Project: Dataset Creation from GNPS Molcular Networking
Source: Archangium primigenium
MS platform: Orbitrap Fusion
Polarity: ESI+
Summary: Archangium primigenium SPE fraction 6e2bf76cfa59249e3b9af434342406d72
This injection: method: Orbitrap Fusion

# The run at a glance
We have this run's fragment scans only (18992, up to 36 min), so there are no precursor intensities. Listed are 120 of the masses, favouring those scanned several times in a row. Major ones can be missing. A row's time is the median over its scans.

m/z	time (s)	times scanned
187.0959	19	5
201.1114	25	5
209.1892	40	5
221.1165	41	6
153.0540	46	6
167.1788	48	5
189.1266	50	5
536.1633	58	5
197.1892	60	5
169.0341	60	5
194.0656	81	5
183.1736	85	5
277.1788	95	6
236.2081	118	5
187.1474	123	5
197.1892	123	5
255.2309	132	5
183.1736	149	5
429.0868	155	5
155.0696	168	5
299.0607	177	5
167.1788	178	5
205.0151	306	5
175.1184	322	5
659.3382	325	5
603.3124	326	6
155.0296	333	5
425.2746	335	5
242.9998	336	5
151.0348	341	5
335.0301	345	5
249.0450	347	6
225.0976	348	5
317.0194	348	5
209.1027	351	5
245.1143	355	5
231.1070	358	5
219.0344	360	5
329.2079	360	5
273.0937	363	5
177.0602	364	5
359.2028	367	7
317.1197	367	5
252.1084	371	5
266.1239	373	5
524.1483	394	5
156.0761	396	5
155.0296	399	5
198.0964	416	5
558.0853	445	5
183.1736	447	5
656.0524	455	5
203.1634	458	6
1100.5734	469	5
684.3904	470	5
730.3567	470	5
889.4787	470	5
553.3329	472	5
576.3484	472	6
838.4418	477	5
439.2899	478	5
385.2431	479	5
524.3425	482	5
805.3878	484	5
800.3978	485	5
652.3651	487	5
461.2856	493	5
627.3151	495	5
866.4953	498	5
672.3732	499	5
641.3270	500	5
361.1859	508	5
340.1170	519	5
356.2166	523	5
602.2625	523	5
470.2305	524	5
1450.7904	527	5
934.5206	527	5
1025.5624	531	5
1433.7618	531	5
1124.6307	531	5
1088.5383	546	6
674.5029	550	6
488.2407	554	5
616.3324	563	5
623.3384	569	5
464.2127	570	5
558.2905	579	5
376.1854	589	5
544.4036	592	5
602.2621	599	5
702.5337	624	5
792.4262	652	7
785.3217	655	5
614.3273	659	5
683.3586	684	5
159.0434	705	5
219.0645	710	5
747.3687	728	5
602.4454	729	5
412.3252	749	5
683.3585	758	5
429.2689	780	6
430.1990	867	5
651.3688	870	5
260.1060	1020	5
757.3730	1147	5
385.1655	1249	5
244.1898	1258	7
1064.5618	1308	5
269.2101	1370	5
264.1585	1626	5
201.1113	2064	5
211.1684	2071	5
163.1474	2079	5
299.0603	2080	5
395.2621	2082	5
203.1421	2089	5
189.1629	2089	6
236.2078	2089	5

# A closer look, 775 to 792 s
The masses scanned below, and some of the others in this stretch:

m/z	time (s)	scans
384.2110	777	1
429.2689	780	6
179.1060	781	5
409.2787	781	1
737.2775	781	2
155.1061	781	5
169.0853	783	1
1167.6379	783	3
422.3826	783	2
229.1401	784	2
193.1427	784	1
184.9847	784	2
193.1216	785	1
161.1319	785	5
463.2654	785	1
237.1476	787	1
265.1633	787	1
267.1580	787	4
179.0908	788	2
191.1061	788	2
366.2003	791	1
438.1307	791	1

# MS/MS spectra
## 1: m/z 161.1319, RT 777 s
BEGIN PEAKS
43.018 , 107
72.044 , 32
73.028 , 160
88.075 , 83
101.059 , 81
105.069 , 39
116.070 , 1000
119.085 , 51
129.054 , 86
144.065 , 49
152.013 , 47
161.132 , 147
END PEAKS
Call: The ion is C12H17+. Another ion of the same compound would help confirm this. Some main peaks are unassigned, so the spectrum may be mixed.

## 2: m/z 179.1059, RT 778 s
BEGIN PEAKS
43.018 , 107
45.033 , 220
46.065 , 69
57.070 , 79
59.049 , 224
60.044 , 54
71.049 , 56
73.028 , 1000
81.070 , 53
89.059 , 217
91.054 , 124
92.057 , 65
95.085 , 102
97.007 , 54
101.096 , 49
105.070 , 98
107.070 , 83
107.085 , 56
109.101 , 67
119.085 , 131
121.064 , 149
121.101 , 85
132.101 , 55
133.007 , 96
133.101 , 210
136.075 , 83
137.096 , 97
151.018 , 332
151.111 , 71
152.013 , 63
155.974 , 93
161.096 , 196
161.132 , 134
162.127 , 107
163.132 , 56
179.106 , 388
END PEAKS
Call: The ion is C11H15O2+.
Annotated peaks:
- 43.018 C2H3O+
- 45.033 C2H5O+
- 57.070 C4H9+
- 59.049 C3H7O+
- 71.049 C4H7O+
- 73.028 C3H5O2+
- 81.070 C6H9+
- 91.054 C7H7+
- 95.085 C7H11+
- 105.070 C8H9+
- 107.085 C8H11+
- 109.101 C8H13+
- 119.085 C9H11+
- 121.064 C8H9O+
- 121.101 C9H13+
- 133.101 C10H13+
- 137.096 C9H13O+
- 151.111 C10H15O+
- 161.096 C11H13O+
- 179.106 C11H15O2+ precursor

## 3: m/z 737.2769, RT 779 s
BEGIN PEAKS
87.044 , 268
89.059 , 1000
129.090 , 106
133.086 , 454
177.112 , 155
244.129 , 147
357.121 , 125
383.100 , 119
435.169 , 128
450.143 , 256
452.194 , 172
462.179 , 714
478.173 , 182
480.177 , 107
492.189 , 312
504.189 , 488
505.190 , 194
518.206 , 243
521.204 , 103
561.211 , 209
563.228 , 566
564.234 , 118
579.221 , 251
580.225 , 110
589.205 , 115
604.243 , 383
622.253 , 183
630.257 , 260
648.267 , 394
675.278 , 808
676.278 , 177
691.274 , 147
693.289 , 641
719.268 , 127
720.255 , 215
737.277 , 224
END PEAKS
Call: Tentative composition C39H38N8NaO6+.
Annotated peaks:
- 87.044 C4H7O2+
- 129.090 C7H13O2+
- 357.121 C22H17N2O3+
- 452.194 C28H26N3O3+
- 462.179 C29H24N3O3+
- 648.267 C37H35N7NaO3+
- 675.278 C38H36N8NaO3+
- 691.274 C38H36N8NaO4+
- 693.289 C38H38N8NaO4+
- 719.268 C39H36N8NaO5+
- 737.277 C39H38N8NaO6+ precursor

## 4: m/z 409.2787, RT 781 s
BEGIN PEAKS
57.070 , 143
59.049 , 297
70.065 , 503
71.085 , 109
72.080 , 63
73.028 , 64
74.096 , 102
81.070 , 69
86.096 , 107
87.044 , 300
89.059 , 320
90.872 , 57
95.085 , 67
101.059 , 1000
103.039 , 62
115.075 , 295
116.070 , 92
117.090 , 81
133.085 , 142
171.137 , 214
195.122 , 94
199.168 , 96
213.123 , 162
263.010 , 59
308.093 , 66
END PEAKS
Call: Fragments with one fitting formula: 171.137 C10H19O2+, 133.085 C6H13O3+, 117.090 C6H13O2+, 116.070 C5H10NO2+, 115.075 C6H11O2+, 103.039 C4H7O3+, 101.059 C5H9O2+, 95.085 C7H11+, 89.059 C4H9O2+, 87.044 C4H7O2+, 86.096 C5H12N+, 81.070 C6H9+, 74.096 C4H12N+, 73.028 C3H5O2+, 72.080 C4H10N+, 71.085 C5H11+, 70.065 C4H8N+, 59.049 C3H7O+, 57.070 C4H9+. Often a marker: 89.059 (polyethylene glycol unit), 70.065 (proline immonium); isomers are possible.

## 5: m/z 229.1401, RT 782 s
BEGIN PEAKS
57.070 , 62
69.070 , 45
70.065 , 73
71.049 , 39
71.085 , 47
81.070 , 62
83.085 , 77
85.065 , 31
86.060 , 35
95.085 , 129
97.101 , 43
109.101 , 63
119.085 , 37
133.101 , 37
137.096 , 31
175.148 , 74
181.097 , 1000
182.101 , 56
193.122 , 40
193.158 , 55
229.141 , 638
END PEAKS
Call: Tentative composition C10H22NaO4+. Another ion of the same compound would help confirm this.

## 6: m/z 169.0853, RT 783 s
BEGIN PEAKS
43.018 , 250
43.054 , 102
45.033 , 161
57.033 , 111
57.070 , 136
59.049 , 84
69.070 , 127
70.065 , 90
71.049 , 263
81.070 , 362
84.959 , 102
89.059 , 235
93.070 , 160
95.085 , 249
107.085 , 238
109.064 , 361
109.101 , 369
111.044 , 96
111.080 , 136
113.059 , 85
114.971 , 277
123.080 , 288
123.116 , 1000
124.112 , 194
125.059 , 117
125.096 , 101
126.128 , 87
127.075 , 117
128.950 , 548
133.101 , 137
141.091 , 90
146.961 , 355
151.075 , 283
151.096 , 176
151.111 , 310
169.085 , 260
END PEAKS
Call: C9H13O3+; most likely C9H12O3 as [M+H]+. No structure assigned.
Annotated peaks:
- 43.018 C2H3O+
- 43.054 C3H7+
- 45.033 C2H5O+
- 57.033 C3H5O+
- 57.070 C4H9+
- 59.049 C3H7O+
- 69.070 C5H9+
- 71.049 C4H7O+
- 81.070 C6H9+
- 89.059 C4H9O2+
- 93.070 C7H9+
- 95.085 C7H11+
- 107.085 C8H11+
- 109.064 C7H9O+
- 111.044 C6H7O2+
- 111.080 C7H11O+
- 113.059 C6H9O2+
- 123.080 C8H11O+
- 125.059 C7H9O2+
- 125.096 C8H13O+
- 127.075 C7H11O2+
- 141.091 C8H13O2+
- 151.075 C9H11O2+
- 169.085 C9H13O3+ precursor

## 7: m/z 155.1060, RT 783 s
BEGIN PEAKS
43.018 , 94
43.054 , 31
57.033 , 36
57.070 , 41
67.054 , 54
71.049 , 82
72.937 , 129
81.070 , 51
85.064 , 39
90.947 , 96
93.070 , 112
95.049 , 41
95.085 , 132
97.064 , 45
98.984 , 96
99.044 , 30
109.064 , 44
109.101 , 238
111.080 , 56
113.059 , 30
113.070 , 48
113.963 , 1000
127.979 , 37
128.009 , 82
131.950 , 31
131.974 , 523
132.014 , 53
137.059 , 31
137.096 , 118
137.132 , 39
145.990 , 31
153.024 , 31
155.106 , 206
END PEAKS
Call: C9H15O2+; most likely C9H14O2 as [M+H]+. No structure assigned. Some main peaks are unassigned, so the spectrum may be mixed.

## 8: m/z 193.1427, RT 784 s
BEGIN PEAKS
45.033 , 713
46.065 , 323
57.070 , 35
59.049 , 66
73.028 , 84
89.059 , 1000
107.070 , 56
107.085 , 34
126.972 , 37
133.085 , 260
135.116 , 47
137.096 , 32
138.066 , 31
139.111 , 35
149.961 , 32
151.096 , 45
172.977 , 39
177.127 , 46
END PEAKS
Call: C9H21O4+; most likely C9H20O4 as [M+H]+. No structure assigned.
Annotated peaks:
- 45.033 C2H5O+
- 59.049 C3H7O+
- 73.028 C3H5O2+
- 89.059 C4H9O2+
- 107.070 C4H11O3+
- 133.085 C6H13O3+
- 151.096 C6H15O4+

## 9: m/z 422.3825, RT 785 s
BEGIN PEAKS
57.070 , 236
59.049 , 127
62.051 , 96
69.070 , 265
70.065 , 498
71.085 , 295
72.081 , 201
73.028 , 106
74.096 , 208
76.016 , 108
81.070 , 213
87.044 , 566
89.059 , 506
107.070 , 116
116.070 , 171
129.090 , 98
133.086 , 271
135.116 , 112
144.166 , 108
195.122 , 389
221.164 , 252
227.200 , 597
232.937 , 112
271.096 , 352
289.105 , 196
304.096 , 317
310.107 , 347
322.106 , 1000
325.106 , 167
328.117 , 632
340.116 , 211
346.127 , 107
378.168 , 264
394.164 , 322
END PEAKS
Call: Tentative composition C23H52NO5+.
Annotated peaks:
- 57.070 C4H9+
- 59.049 C3H7O+
- 69.070 C5H9+
- 71.085 C5H11+
- 73.028 C3H5O2+
- 81.070 C6H9+
- 87.044 C4H7O2+
- 107.070 C4H11O3+
- 129.090 C7H13O2+
- 135.116 C10H15+
- 195.122 C8H19O5+
- 227.200 C14H27O2+

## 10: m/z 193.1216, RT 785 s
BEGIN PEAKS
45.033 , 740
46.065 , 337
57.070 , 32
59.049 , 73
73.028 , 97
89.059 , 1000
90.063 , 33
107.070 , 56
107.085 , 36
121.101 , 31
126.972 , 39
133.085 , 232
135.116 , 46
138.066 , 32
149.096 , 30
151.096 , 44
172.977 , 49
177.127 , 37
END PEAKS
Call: C12H17O2+; most likely C12H16O2 as [M+H]+. No structure assigned.
Annotated peaks:
- 45.033 C2H5O+
- 59.049 C3H7O+
- 73.028 C3H5O2+
- 135.116 C10H15+

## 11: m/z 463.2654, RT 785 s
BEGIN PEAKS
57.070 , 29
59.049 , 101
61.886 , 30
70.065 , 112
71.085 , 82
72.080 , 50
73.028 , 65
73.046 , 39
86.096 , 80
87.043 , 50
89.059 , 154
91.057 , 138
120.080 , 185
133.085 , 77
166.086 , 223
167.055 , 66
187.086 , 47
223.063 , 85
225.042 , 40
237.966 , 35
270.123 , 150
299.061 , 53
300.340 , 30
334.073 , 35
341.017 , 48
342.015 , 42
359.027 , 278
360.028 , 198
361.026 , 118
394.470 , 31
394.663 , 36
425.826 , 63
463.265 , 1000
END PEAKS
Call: Fragments with one fitting formula: 166.086 C9H12NO2+, 133.085 C6H13O3+, 120.080 C8H10N+, 89.059 C4H9O2+, 87.043 C4H7O2+, 86.096 C5H12N+, 73.028 C3H5O2+, 72.080 C4H10N+, 71.085 C5H11+, 70.065 C4H8N+, 59.049 C3H7O+, 57.070 C4H9+. Often a marker: 133.085 (polyethylene glycol unit), 120.080 (phenylalanine immonium), 89.059 (polyethylene glycol unit); isomers are possible.

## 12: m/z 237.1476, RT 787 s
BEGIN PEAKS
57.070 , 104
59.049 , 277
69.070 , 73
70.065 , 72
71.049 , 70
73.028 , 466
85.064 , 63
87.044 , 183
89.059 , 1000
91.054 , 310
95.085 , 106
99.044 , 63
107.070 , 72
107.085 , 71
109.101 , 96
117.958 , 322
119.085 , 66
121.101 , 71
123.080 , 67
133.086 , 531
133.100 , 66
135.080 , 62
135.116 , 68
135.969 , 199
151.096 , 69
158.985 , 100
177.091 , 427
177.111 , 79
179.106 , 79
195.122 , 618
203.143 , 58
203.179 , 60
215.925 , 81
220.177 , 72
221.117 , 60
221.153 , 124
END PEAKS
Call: C14H21O3+; most likely C14H20O3 as [M+H]+. No structure assigned.
Annotated peaks:
- 57.070 C4H9+
- 59.049 C3H7O+
- 69.070 C5H9+
- 71.049 C4H7O+
- 73.028 C3H5O2+
- 85.064 C5H9O+
- 87.044 C4H7O2+
- 91.054 C7H7+
- 95.085 C7H11+
- 99.044 C5H7O2+
- 107.070 C4H11O3+
- 107.085 C8H11+
- 109.101 C8H13+
- 119.085 C9H11+
- 121.101 C9H13+
- 123.080 C8H11O+
- 133.100 C10H13+
- 135.080 C9H11O+
- 135.116 C10H15+
- 177.091 C11H13O2+
- 179.106 C11H15O2+
- 221.117 C13H17O3+

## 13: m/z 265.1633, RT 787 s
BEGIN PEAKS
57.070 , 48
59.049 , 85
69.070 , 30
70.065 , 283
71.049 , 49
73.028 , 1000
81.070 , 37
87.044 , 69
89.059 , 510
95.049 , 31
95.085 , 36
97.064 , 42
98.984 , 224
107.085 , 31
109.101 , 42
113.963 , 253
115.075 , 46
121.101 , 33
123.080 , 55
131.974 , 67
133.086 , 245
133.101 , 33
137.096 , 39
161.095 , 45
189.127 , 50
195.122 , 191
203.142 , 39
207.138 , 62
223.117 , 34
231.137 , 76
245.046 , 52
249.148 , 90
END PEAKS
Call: Fragments with one fitting formula: 133.086 C6H13O3+, 123.080 C8H11O+, 89.059 C4H9O2+, 87.044 C4H7O2+, 73.028 C3H5O2+, 70.065 C4H8N+, 59.049 C3H7O+. Often a marker: 133.086 (polyethylene glycol unit), 89.059 (polyethylene glycol unit), 70.065 (proline immonium); isomers are possible.

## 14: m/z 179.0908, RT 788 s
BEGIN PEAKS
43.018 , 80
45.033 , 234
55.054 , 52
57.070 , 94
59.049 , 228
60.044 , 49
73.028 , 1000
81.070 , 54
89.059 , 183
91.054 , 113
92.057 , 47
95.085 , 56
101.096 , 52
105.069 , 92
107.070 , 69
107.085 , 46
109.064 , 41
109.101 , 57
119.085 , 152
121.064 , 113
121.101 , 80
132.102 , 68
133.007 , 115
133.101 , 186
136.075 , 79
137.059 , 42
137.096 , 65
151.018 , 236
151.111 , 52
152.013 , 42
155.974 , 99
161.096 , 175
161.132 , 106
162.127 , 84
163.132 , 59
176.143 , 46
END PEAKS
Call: C7H15O5+; most likely C7H14O5 as [M+H]+. No structure assigned.
Annotated peaks:
- 43.018 C2H3O+
- 45.033 C2H5O+
- 55.054 C4H7+
- 57.070 C4H9+
- 59.049 C3H7O+
- 73.028 C3H5O2+
- 81.070 C6H9+
- 89.059 C4H9O2+
- 101.096 C6H13O+
- 107.070 C4H11O3+

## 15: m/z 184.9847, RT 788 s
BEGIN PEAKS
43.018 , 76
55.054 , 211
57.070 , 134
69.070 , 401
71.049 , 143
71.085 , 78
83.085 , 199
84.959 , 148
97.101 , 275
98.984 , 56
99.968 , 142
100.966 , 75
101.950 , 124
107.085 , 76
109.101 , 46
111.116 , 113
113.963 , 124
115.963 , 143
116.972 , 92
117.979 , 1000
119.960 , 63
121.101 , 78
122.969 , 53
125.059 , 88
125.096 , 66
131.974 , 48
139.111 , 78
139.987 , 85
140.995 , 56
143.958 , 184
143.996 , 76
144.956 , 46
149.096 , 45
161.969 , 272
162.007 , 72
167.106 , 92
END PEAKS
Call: Reads as inorganic or metal-containing ion. A better scan would help confirm this.

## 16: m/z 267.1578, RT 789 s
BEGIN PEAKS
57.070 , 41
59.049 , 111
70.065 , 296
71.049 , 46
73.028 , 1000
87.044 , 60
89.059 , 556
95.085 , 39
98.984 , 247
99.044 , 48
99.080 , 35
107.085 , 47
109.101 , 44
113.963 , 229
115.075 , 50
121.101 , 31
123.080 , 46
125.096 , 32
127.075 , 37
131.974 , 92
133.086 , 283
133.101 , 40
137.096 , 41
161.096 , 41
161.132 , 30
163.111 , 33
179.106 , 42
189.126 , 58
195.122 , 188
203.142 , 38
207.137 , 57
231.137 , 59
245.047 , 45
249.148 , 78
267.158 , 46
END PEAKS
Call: Fragments with one fitting formula: 133.086 C6H13O3+, 89.059 C4H9O2+, 87.044 C4H7O2+, 73.028 C3H5O2+, 70.065 C4H8N+, 59.049 C3H7O+. Often a marker: 133.086 (polyethylene glycol unit), 89.059 (polyethylene glycol unit), 70.065 (proline immonium); isomers are possible.

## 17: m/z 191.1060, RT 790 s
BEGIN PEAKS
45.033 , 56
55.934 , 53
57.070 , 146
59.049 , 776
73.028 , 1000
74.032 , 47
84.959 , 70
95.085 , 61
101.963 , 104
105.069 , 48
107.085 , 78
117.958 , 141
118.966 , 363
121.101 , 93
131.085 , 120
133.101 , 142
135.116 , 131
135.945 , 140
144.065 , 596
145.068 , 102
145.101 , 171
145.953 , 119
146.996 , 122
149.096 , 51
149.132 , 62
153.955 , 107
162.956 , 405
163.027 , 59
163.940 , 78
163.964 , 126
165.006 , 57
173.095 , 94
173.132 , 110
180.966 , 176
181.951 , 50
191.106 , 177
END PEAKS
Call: The ion is C12H15O2+.

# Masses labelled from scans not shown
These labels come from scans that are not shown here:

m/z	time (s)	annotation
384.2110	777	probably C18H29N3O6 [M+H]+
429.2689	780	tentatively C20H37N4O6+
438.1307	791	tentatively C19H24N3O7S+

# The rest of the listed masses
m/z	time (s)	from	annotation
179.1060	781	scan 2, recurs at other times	C11H15O2+ (perhaps background, or a peak's tail)
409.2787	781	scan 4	not assigned
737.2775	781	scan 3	tentatively C39H38N8NaO6+
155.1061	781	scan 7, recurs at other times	probably C9H14O2 [M+H]+ (the spectrum may be mixed) (perhaps background, or a peak's tail)
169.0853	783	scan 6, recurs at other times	probably C9H12O3 [M+H]+ (perhaps background, or a peak's tail)
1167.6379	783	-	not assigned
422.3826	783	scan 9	tentatively C23H52NO5+
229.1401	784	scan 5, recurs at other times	tentatively C10H22NaO4+ (perhaps background, or a peak's tail)
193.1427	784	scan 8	probably C9H20O4 [M+H]+
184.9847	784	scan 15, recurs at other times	probably an inorganic or metal-containing ion (perhaps background, or a peak's tail)
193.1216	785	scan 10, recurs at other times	probably C12H16O2 [M+H]+ (perhaps background, or a peak's tail)
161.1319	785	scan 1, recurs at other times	probably C12H17+ (the spectrum may be mixed) (perhaps background, or a peak's tail)
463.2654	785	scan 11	not assigned
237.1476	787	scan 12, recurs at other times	probably C14H20O3 [M+H]+ (perhaps background, or a peak's tail)
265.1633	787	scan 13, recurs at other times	not assigned (perhaps background, or a peak's tail)
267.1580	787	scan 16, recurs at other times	not assigned (perhaps background, or a peak's tail)
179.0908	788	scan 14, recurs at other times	probably C7H14O5 [M+H]+ (perhaps background, or a peak's tail)
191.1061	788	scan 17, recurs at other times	probably C12H15O2+ (perhaps background, or a peak's tail)
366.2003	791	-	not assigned